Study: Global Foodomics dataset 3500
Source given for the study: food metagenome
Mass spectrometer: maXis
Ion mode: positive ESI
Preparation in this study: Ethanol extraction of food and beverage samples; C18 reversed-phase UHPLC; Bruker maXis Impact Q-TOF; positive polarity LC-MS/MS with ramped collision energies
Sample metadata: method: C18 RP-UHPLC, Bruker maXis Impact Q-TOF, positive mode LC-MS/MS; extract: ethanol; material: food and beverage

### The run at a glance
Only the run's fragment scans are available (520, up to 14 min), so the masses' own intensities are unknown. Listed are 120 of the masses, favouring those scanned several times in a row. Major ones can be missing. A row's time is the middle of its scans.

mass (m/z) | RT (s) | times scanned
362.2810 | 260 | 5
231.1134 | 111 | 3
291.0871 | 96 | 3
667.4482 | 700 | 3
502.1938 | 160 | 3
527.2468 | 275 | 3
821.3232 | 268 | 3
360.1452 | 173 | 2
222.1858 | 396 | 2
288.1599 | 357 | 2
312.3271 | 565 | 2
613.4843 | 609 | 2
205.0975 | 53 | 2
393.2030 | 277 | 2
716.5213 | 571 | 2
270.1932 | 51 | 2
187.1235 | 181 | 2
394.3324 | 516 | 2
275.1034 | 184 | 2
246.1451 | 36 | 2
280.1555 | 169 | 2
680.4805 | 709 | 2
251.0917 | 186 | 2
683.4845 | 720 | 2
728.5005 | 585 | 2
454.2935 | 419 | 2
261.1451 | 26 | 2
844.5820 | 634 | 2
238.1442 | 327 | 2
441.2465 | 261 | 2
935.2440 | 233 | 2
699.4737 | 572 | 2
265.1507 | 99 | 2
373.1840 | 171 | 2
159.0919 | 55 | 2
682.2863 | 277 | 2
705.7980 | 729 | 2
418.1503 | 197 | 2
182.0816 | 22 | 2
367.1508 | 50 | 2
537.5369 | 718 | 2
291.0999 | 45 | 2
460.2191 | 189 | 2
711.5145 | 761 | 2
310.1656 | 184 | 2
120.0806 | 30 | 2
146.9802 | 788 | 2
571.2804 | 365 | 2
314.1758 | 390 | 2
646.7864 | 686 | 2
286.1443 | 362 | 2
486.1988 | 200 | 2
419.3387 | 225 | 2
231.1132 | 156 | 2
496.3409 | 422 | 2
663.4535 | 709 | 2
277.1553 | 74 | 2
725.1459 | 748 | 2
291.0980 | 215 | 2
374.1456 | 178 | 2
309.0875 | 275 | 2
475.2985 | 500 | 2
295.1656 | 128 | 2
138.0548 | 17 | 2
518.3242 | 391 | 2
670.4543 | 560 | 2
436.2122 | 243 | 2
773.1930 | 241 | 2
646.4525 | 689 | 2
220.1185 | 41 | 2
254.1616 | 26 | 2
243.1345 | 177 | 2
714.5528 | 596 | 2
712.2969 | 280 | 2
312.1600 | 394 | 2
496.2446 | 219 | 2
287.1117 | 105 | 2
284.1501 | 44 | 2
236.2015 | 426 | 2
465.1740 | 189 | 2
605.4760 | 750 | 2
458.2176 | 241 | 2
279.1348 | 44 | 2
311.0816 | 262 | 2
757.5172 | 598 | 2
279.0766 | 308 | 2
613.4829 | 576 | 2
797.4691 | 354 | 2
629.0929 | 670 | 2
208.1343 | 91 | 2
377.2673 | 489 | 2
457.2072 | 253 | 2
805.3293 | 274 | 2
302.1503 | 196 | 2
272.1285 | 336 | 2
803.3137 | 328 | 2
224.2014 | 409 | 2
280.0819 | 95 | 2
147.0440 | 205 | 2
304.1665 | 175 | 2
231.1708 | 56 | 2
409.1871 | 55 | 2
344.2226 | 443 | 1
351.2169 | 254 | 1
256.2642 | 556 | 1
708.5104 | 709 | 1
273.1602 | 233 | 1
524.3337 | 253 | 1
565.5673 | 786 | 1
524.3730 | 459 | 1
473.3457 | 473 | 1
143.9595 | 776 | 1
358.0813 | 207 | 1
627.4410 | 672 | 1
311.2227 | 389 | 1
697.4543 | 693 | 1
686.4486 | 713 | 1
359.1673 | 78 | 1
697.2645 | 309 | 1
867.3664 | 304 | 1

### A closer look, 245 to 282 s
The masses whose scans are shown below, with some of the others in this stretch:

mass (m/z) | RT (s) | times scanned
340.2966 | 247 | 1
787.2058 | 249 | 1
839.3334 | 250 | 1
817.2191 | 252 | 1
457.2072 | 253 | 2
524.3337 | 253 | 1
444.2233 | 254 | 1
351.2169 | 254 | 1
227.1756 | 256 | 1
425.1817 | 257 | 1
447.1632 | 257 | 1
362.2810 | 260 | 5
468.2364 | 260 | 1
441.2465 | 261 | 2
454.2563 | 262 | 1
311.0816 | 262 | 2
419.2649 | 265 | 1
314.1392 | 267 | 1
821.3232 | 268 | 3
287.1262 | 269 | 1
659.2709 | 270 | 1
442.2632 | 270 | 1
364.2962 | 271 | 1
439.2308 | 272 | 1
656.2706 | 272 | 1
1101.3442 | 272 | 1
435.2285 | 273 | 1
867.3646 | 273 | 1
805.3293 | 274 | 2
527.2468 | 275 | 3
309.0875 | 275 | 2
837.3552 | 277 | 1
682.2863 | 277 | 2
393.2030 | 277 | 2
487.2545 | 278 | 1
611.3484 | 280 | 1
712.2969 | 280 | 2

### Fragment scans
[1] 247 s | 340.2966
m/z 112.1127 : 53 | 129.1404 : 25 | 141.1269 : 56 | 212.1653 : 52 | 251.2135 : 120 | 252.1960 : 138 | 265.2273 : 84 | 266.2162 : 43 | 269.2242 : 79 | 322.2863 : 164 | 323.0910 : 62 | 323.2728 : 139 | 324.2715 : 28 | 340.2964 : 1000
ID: The ion is C19H38N3O2+. Estimated probability 0.94.
Peak assignments: 340.2964 precursor | 322.2863 C19H36N3O+ (H2O lost) | 265.2273 C16H29N2O+ (C3H9NO lost) | 252.1960 C15H26NO2+ (C4H12N2 lost) | 212.1653 C12H22NO2+ | 141.1269 C9H17O+ | 112.1127 C7H14N+

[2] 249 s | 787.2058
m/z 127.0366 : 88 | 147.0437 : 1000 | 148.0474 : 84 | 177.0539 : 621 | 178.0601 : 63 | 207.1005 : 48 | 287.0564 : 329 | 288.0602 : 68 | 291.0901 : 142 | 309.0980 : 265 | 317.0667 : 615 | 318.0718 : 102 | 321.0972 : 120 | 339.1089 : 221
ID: Ion C37H39O19+, likely [M+H]+ of C37H38O19; structure open. Estimated probability 0.93. Class: Flavonoids.
Peak assignments: 321.0972 C16H17O7+ | 317.0667 C16H13O7+ | 309.0980 C15H17O7+ | 207.1005 C12H15O3+ | 177.0539 C10H9O3+ | 147.0437 C9H7O2+
Chance of each structure for C37H38O19 [M+H]+: COc1cc(-c2oc3cc(OC4OC(CO)C(O)C(O)C4O)cc(O)c3c(=O)c2OC2OC(COC(=O)C=Cc3ccc(O)cc3)C(O)C(O)C2O)ccc1O, p=0.06 | COc1cc(-c2oc3cc(O)cc(O)c3c(=O)c2OC2OC(CO)C(O)C(O)C2OC2OC(COC(=O)C=Cc3ccc(O)cc3)C(O)C(O)C2O)ccc1O (in silico), p=0.04 | none of these, p=0.90

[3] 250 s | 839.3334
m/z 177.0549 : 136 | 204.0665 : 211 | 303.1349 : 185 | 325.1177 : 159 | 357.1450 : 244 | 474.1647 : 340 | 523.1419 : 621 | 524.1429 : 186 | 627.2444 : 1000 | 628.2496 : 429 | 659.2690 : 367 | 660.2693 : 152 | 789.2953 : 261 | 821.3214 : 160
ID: Neutral losses: H2O to 821.3214, C6H12O6 to 659.2690. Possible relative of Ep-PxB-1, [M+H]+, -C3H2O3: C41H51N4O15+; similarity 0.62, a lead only.

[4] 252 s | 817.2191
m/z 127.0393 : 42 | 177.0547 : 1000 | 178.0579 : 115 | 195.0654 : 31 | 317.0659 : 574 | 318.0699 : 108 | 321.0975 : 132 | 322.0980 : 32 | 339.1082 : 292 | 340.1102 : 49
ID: [M+H]+ of C38H40O20; a weak lead is COc1cc(C=CC(=O)OCC2OC(OC3C(Oc4c(-c5ccc(O)c(OC)c5)oc5cc(O)cc(O)c5c4=O)OC(CO)C(O)C3O)C(O)C(O)C2O)ccc1O or something close to it. Estimated probability 0.53.
Peak assignments: 339.1082 C16H19O8+ | 321.0975 C16H17O7+ | 317.0659 C16H13O7+ | 177.0547 C10H9O3+ | 127.0393 C6H7O3+
Chance of each structure for C38H40O20 [M+H]+: COc1cc(C=CC(=O)OCC2OC(OC3C(Oc4c(-c5ccc(O)c(OC)c5)oc5cc(O)cc(O)c5c4=O)OC(CO)C(O)C3O)C(O)C(O)C2O)ccc1O, p=0.17 | COc1cc(C=CC(=O)OCC2OC(Oc3c(-c4ccc(O)c(OC)c4)oc4cc(O)cc(O)c4c3=O)C(OC3OC(CO)C(O)C(O)C3O)C(O)C2O)ccc1O (in silico), p=0.03 | COc1cc(C=CC(=O)OCC2OC(Oc3c(-c4ccc(O)c(OC)c4)oc4cc(OC5OC(CO)C(O)C(O)C5O)cc(O)c4c3=O)C(O)C(O)C2O)ccc1O (in silico), p=0.03 | none of these, p=0.77

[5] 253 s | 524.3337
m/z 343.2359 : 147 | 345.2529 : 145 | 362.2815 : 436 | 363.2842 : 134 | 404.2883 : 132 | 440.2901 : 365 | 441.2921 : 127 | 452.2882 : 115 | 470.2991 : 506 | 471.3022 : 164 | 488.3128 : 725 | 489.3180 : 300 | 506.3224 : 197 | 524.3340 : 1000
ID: Neutral losses: H2O to 506.3224, 2 H2O to 488.3128. Ranked ion formulas (unconfirmed): C27H46N3O7+ 0.59. If right, neutral C27H45N3O7, [M+H]+. Assuming C27H46N3O7+: fragment formulas: 506.3224 C27H44N3O6+, 488.3128 C27H42N3O5+, 440.2901 C26H38N3O3+, 345.2529 C21H33N2O2+.

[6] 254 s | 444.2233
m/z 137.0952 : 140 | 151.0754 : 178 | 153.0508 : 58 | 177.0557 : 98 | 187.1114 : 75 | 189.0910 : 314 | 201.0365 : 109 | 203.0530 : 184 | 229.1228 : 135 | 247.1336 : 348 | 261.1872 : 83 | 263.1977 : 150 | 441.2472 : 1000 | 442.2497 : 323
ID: Tentative composition C21H34NO9+. Some main peaks are unassigned, so the spectrum may be mixed.

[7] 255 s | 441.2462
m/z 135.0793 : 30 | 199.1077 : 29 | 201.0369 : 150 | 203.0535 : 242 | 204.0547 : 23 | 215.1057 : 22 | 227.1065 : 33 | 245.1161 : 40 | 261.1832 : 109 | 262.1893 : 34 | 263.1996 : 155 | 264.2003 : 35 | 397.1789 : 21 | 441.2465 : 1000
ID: Ion C21H38NaO8+, likely [M+Na]+ of C21H38O8; structure open. Estimated probability 0.93.
Peak assignments: 441.2465 precursor | 263.1996 C17H27O2+ | 261.1832 C15H26NaO2+ | 227.1065 C15H15O2+ | 215.1057 C14H15O2+ | 203.0535 C6H12NaO6+ | 201.0369 C6H10NaO6+

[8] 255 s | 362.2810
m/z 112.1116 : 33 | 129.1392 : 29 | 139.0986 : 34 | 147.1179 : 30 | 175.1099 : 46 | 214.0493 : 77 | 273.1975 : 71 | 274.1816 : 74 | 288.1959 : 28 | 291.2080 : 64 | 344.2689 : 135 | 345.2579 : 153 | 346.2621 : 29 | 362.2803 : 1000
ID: Neutral losses: H2O to 344.2689. Fragments with one fitting formula: 129.1392 C7H17N2+, 112.1116 C7H14N+.

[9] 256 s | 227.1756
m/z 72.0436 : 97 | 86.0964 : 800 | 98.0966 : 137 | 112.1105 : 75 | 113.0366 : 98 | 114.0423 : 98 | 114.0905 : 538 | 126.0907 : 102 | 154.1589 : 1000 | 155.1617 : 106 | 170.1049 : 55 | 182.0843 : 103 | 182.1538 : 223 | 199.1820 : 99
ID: The ion is C12H23N2O2+. Estimated probability 1.00. Class: Carboxylic acids and derivatives.
Peak assignments: 182.1538 C11H20NO+ (CH3NO lost) | 154.1589 C10H20N+ (C2H3NO2 lost) | 126.0907 C7H12NO+ | 114.0905 C6H12NO+ | 98.0966 C6H12N+ | 86.0964 C5H12N+ | 72.0436 C3H6NO+

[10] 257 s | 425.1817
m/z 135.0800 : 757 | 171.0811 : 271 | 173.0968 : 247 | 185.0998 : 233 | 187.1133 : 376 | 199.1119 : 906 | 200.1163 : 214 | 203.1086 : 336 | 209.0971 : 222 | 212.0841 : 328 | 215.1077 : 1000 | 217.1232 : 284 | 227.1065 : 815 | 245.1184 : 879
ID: Neutral losses: C6H12O6 to 245.1184.

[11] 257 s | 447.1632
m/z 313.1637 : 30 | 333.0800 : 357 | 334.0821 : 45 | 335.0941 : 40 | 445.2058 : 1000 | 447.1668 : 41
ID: Tentative composition C21H28NaO9+. Another ion of the same compound would help confirm this. Some main peaks are unassigned, so the spectrum may be mixed.

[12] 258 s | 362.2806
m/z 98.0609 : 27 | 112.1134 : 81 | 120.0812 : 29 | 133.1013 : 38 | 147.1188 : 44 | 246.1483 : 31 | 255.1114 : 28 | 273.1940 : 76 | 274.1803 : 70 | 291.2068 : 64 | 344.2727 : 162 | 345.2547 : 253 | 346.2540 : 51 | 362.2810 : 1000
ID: Tentative composition C21H36N3O2+. This scan alone may not settle the call. Estimated probability 0.88.
Peak assignments: 362.2810 precursor | 345.2547 C21H33N2O2+ (NH3 lost) | 291.2068 C17H27N2O2+ (C4H9N lost) | 274.1803 C17H24NO2+ (C4H12N2 lost) | 246.1483 C15H20NO2+ | 133.1013 C10H13+ | 120.0812 C8H10N+ | 98.0609 C5H8NO+

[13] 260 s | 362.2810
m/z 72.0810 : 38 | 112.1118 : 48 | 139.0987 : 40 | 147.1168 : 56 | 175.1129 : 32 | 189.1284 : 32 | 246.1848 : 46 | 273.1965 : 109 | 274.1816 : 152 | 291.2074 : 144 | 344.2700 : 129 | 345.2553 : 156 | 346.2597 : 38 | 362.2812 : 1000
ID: Tentative composition C21H36N3O2+. Estimated probability 0.90.
Peak assignments: 362.2812 precursor | 344.2700 C21H34N3O+ (H2O lost) | 291.2074 C17H27N2O2+ (C4H9N lost) | 273.1965 C17H25N2O+ (C4H11NO lost) | 246.1848 C16H24NO+ | 147.1168 C11H15+ | 112.1118 C7H14N+ | 72.0810 C4H10N+

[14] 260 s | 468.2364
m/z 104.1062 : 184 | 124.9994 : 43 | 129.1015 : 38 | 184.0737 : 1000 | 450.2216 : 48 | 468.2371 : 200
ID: A weak lead: LPC 12:2;O2, C20H38NO9P, [M+H]+. Estimated probability 0.73.
Peak assignments: 468.2371 precursor | 184.0737 C5H15NO4P+ | 124.9994 C2H6O4P+ | 104.1062 C5H14NO+

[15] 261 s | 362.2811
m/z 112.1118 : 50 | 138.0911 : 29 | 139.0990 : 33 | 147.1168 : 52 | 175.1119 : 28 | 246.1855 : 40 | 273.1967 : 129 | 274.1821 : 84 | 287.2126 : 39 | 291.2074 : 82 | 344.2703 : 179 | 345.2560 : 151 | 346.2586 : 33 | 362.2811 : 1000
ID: Tentative composition C21H36N3O2+. Estimated probability 0.90.
Peak assignments: 362.2811 precursor | 344.2703 C21H34N3O+ (H2O lost) | 291.2074 C17H27N2O2+ (C4H9N lost) | 287.2126 C18H27N2O+ (C3H9NO lost) | 273.1967 C17H25N2O+ (C4H11NO lost) | 246.1855 C16H24NO+ | 175.1119 C12H15O+ | 147.1168 C11H15+ | 138.0911 C8H12NO+ | 112.1118 C7H14N+

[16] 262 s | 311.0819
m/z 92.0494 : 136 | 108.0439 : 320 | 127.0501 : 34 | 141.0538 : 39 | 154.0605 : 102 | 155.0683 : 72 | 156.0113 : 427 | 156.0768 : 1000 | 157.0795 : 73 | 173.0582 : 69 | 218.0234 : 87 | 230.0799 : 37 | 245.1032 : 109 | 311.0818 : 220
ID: Likely Sulfadimethoxine, COc1cc(NS(=O)(=O)c2ccc(N)cc2)nc(OC)n1 (C12H14N4O4S, [M+H]+). Estimated probability 0.79. Class: Benzene and substituted derivatives.
Peak assignments: 311.0818 precursor | 245.1032 C12H13N4O2+ (H2O2S lost) | 218.0234 C6H8N3O4S+ (*S(=O)(=O)Nc1cc(OC)nc(OC)n1) | 156.0768 C6H10N3O2+ (*Nc1cc(OC)nc(OC)n1) | 156.0113 C6H6NO2S+ (*S(=O)(=O)c1ccc(N)cc1) | 154.0605 C6H8N3O2+ (*Nc1cc(OC)nc(OC)n1) | 108.0439 C6H6NO+ | 92.0494 C6H6N+ (*c1ccc(N)cc1)
Chance of each structure for C12H14N4O4S [M+H]+: Sulfadimethoxine, COc1cc(NS(=O)(=O)c2ccc(N)cc2)nc(OC)n1, p=0.79 | sulphamoprine, COc1cc(OC)nc(NS(=O)(=O)c2ccc(N)cc2)n1, p=0.09 | Sulfadoxine, COc1ncnc(NS(=O)(=O)c2ccc(N)cc2)c1OC, p=0.05 | none of these, p=0.07

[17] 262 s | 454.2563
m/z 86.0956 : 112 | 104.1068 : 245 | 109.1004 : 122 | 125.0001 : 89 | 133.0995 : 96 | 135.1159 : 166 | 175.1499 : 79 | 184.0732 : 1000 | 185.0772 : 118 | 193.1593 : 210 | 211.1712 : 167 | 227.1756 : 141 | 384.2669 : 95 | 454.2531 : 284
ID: Likely the lipid PC 12:0 (C20H40NO8P, [M+H]+). Estimated probability 0.73.
Peak assignments: 454.2531 precursor | 193.1593 C13H21O+ | 184.0732 C5H15NO4P+ | 135.1159 C10H15+ | 125.0001 C2H6O4P+ | 109.1004 C8H13+ | 104.1068 C5H14NO+ | 86.0956 C5H12N+

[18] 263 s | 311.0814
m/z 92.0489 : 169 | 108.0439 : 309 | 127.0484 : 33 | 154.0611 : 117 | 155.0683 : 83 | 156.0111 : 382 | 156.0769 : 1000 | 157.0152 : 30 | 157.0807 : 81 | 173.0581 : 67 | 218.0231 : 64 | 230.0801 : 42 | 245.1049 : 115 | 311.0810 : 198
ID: Likely Sulfadimethoxine, COc1cc(NS(=O)(=O)c2ccc(N)cc2)nc(OC)n1 (C12H14N4O4S, [M+H]+). Estimated probability 0.79.
Peak assignments: 311.0810 precursor | 218.0231 C6H8N3O4S+ (*S(=O)(=O)Nc1cc(OC)nc(OC)n1) | 156.0769 C6H10N3O2+ (*Nc1cc(OC)nc(OC)n1) | 156.0111 C6H6NO2S+ (*S(=O)(=O)c1ccc(N)cc1) | 154.0611 C6H8N3O2+ (*Nc1cc(OC)nc(OC)n1) | 108.0439 C6H6NO+ | 92.0489 C6H6N+ (*c1ccc(N)cc1)
Chance of each structure for C12H14N4O4S [M+H]+: Sulfadimethoxine, COc1cc(NS(=O)(=O)c2ccc(N)cc2)nc(OC)n1, p=0.79 | sulphamoprine, COc1cc(OC)nc(NS(=O)(=O)c2ccc(N)cc2)n1, p=0.09 | Sulfadoxine, COc1ncnc(NS(=O)(=O)c2ccc(N)cc2)c1OC, p=0.05 | none of these, p=0.07

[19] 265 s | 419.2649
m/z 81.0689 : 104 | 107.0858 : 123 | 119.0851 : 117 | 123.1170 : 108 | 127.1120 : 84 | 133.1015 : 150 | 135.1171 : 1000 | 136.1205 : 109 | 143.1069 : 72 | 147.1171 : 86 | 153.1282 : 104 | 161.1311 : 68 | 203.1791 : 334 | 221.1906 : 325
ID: Appears at about the same time as scan 7, and together they fit one molecule, C21H38O8, as [M+Na]+ there and [M+H]+ here. The ion is then C21H39O8+.
Peak assignments: 221.1906 C15H25O+ | 203.1791 C15H23+ | 153.1282 C10H17O+ | 147.1171 C11H15+ | 143.1069 C8H15O2+ | 135.1171 C10H15+ | 133.1015 C10H13+ | 127.1120 C8H15O+ | 123.1170 C9H15+ | 119.0851 C9H11+ | 107.0858 C8H11+ | 81.0689 C6H9+

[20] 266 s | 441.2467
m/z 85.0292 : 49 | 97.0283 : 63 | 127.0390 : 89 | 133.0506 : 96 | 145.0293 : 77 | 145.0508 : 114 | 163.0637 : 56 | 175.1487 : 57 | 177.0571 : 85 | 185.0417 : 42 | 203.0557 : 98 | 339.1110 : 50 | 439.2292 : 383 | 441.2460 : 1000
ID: The ion is C21H38NaO8+. This scan alone may not settle the call.

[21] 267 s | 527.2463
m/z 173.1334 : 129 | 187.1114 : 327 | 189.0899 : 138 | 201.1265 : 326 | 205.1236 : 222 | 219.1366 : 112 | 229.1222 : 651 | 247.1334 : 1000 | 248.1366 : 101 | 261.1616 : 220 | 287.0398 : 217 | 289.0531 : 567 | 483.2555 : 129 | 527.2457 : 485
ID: Ion C24H40NaO11+, likely [M+Na]+ of C24H40O11; structure open. This scan alone may not settle the call. Estimated probability 0.85.
Peak assignments: 527.2457 precursor | 483.2555 C23H40NaO9+ (CO2 lost) | 289.0531 C9H14NaO9+ | 287.0398 C11H11O9+ | 247.1334 C15H19O3+ | 229.1222 C15H17O2+ | 201.1265 C14H17O+ | 187.1114 C13H15O+

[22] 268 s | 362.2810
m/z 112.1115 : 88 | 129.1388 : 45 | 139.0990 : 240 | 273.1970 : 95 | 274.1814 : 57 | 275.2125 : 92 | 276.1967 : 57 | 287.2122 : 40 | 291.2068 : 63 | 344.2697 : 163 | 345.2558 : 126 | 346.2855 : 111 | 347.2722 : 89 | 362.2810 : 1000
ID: Tentative composition C21H36N3O2+. Estimated probability 0.80.
Peak assignments: 362.2810 precursor | 344.2697 C21H34N3O+ (H2O lost) | 291.2068 C17H27N2O2+ (C4H9N lost) | 287.2122 C18H27N2O+ (C3H9NO lost) | 276.1967 C17H26NO2+ (C4H10N2 lost) | 275.2125 C17H27N2O+ (C4H9NO lost) | 273.1970 C17H25N2O+ (C4H11NO lost) | 129.1388 C7H17N2+ | 112.1115 C7H14N+

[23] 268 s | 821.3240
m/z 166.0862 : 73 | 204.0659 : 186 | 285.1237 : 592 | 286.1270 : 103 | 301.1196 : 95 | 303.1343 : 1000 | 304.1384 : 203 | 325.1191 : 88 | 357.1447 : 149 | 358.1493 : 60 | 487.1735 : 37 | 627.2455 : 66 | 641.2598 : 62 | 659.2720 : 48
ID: Ion C41H49N4O14+, likely [M+H]+ of C41H48N4O14; structure open. Estimated probability 0.95. Class: Tetrapyrroles and derivatives.
Peak assignments: 659.2720 C35H39N4O9+ | 641.2598 C35H37N4O8+ | 357.1447 C19H21N2O5+ | 325.1191 C18H17N2O4+ | 303.1343 C16H19N2O4+ | 285.1237 C16H17N2O3+ | 204.0659 C11H10NO3+ | 166.0862 C9H12NO2+
Chance of each structure: COC(=O)C1C(=O)c2c([nH]c(Cc3[nH]c(C=O)c(C)c3CCOC3OC(CO)C(O)C(O)C3O)c2C)C1c1[nH]c(C=C2NC(=O)C(C3CO3)=C2C)c(C)c1CCC(=O)O as [M+H]+ (in silico), p=0.10 | Ep-PxB-2, COC(=O)C1C(=O)c2c([nH]c(Cc3[nH]c(C=O)c(C)c3CCOC3OC(CO)C(O)C(O)C3O)c2C)C1c1[nH]c(C=C2NC(=O)C(C(O)CO)=C2C)c(C)c1CCC(=O)O as [M+H-H2O]+, p=0.04 | COC(=O)C1C(=O)c2c([nH]c(Cc3[nH]c(C=O)c(C)c3CCOC3OC(CO)C=C(O)C3O)c2C)C1c1[nH]c(C=C2NC(=O)C(C(O)CO)=C2C)c(C)c1CCC(=O)O as [M+H]+ (in silico), p=0.03 | none of these, p=0.83

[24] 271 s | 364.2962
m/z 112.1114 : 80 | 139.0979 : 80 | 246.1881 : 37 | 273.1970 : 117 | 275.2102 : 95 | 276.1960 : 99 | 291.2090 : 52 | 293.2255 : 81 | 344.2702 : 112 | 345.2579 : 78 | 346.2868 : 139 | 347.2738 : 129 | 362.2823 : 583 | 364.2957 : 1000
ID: Fragments with one fitting formula: 139.0979 C6H11N4+, 112.1114 C7H14N+.

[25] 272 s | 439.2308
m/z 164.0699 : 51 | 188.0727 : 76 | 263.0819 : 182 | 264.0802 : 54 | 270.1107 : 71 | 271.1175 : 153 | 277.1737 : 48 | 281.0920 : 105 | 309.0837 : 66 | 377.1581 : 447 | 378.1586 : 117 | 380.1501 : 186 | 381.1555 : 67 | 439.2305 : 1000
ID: Tentative composition C21H36NaO8+. This scan alone may not settle the call.

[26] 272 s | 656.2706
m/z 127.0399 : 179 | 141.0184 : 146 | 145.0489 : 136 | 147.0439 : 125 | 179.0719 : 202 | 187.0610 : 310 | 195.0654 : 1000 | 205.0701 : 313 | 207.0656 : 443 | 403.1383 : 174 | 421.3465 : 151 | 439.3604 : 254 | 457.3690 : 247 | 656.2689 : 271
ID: Fragments with one fitting formula: 141.0184 C6H5O4+.

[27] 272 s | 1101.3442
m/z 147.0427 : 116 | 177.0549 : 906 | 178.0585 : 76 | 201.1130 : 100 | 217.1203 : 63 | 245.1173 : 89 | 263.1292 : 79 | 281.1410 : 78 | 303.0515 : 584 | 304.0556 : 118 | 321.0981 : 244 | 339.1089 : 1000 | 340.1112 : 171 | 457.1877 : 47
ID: Tentative composition C52H61O26+. Another ion of the same compound would help confirm this.

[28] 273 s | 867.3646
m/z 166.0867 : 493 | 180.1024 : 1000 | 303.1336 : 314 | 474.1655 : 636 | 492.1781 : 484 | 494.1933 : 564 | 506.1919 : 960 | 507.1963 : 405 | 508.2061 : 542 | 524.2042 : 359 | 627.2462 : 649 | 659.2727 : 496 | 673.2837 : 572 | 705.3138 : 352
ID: Fragments with one fitting formula: 166.0867 C9H12NO2+.

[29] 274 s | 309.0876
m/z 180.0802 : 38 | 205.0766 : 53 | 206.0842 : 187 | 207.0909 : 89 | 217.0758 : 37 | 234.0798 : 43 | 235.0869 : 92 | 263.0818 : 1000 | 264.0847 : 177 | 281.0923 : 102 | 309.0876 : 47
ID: Likely Flazin, O=C(O)c1cc2c([nH]c3ccccc32)c(-c2ccc(CO)o2)n1 (C17H12N2O4, [M+H]+). Estimated probability 0.81.
Peak assignments: 309.0876 precursor | 281.0923 C16H13N2O3+ (CO lost) | 263.0818 C16H11N2O2+ (CH2O2 lost) | 235.0869 C15H11N2O+ (C2H2O3 lost) | 207.0909 C14H11N2+ | 206.0842 C14H10N2+• | 205.0766 C14H9N2+
Chance of each structure for C17H12N2O4 [M+H]+: Flazin, O=C(O)c1cc2c([nH]c3ccccc32)c(-c2ccc(CO)o2)n1, p=0.81 | none of these, p=0.19

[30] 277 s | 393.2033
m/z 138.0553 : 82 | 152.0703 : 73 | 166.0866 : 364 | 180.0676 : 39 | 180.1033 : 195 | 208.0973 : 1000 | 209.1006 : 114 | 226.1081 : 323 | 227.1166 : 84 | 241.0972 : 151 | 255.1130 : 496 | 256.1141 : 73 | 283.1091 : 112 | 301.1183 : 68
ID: Fragments with one fitting formula: 166.0866 C9H12NO2+, 152.0703 C8H10NO2+, 138.0553 C7H8NO2+.

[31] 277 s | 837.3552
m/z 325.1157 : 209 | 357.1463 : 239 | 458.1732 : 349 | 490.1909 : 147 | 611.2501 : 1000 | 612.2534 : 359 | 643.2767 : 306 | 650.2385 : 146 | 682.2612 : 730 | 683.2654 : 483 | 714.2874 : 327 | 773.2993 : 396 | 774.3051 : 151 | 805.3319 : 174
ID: Tentative composition C42H53N4O14+. Estimated probability 0.69.
Peak assignments: 805.3319 C41H49N4O13+ (CH4O lost) | 773.2993 C40H45N4O12+ | 714.2874 C35H44N3O13+ | 683.2654 C34H41N3O12+• | 682.2612 C34H40N3O12+ | 490.1909 C21H32NO12+ | 357.1463 C22H19N3O2+• | 325.1157 C15H19NO7+•

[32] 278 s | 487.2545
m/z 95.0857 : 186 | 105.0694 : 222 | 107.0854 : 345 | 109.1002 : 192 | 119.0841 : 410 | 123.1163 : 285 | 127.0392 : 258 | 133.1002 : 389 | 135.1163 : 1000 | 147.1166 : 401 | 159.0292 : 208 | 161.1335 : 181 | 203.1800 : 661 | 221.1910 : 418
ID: Fragments with one fitting formula: 147.1166 C11H15+, 135.1163 C10H15+, 127.0392 C6H7O3+, 123.1163 C9H15+, 107.0854 C8H11+, 105.0694 C8H9+, 95.0857 C7H11+.

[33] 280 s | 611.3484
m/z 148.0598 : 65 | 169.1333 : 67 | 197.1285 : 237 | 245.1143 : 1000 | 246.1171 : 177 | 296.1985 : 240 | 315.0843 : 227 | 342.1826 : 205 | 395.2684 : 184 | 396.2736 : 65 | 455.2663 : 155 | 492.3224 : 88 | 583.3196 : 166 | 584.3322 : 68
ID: Fragments with one fitting formula: 169.1333 C9H17N2O+.

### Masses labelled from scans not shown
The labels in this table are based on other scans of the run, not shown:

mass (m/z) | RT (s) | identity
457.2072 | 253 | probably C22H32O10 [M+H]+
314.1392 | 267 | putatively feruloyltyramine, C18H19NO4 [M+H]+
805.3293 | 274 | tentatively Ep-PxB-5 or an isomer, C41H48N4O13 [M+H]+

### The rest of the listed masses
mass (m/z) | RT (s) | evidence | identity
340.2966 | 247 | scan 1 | C19H38N3O2+
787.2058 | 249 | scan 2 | probably C37H38O19 [M+H]+
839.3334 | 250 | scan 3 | unassigned
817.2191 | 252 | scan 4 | tentatively COc1cc(C=CC(=O)OCC2OC(OC3C(Oc4c(-c5ccc(O)c(OC)c5)oc5cc(O)cc(O)c5c4=O)OC(CO)C(O)C3O)C(O)C(O)C2O)ccc1O or an isomer, C38H40O20 [M+H]+
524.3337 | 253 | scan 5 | unassigned
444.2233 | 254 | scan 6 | tentatively C21H34NO9+ (the spectrum may be mixed)
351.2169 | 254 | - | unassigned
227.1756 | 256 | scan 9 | C12H23N2O2+
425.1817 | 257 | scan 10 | unassigned
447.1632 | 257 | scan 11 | tentatively C21H28NaO9+ (the spectrum may be mixed)
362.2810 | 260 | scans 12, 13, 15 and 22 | tentatively C21H36N3O2+
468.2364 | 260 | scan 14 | tentatively LPC 12:2;O2, C20H38NO9P [M+H]+
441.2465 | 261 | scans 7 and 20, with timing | probably [M+Na]+ of the molecule that gives 419.2649 (C21H38O8)
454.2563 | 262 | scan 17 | likely PC 12:0, C20H40NO8P [M+H]+
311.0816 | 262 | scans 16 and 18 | likely Sulfadimethoxine, C12H14N4O4S [M+H]+, often an added standard
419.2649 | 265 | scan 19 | probably C21H38O8 [M+H]+
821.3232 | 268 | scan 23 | probably C41H48N4O14 [M+H]+
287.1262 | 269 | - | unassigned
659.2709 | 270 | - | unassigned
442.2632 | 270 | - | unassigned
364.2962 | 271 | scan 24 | unassigned
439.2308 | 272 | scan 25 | tentatively C21H36NaO8+
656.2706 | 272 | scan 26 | unassigned
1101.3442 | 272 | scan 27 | tentatively C52H61O26+
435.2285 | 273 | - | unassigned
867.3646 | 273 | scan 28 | unassigned
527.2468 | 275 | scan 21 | probably C24H40O11 [M+Na]+
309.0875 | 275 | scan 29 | likely Flazin, C17H12N2O4 [M+H]+
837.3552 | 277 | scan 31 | tentatively C42H53N4O14+
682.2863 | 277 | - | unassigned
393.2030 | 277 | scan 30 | unassigned
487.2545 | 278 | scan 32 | unassigned
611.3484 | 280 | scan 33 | unassigned
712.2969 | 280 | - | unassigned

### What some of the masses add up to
- At 265 s, 2 masses probably come from one molecule, C21H38O8: 419.2649 [M+H]+ and 441.2465 [M+Na]+.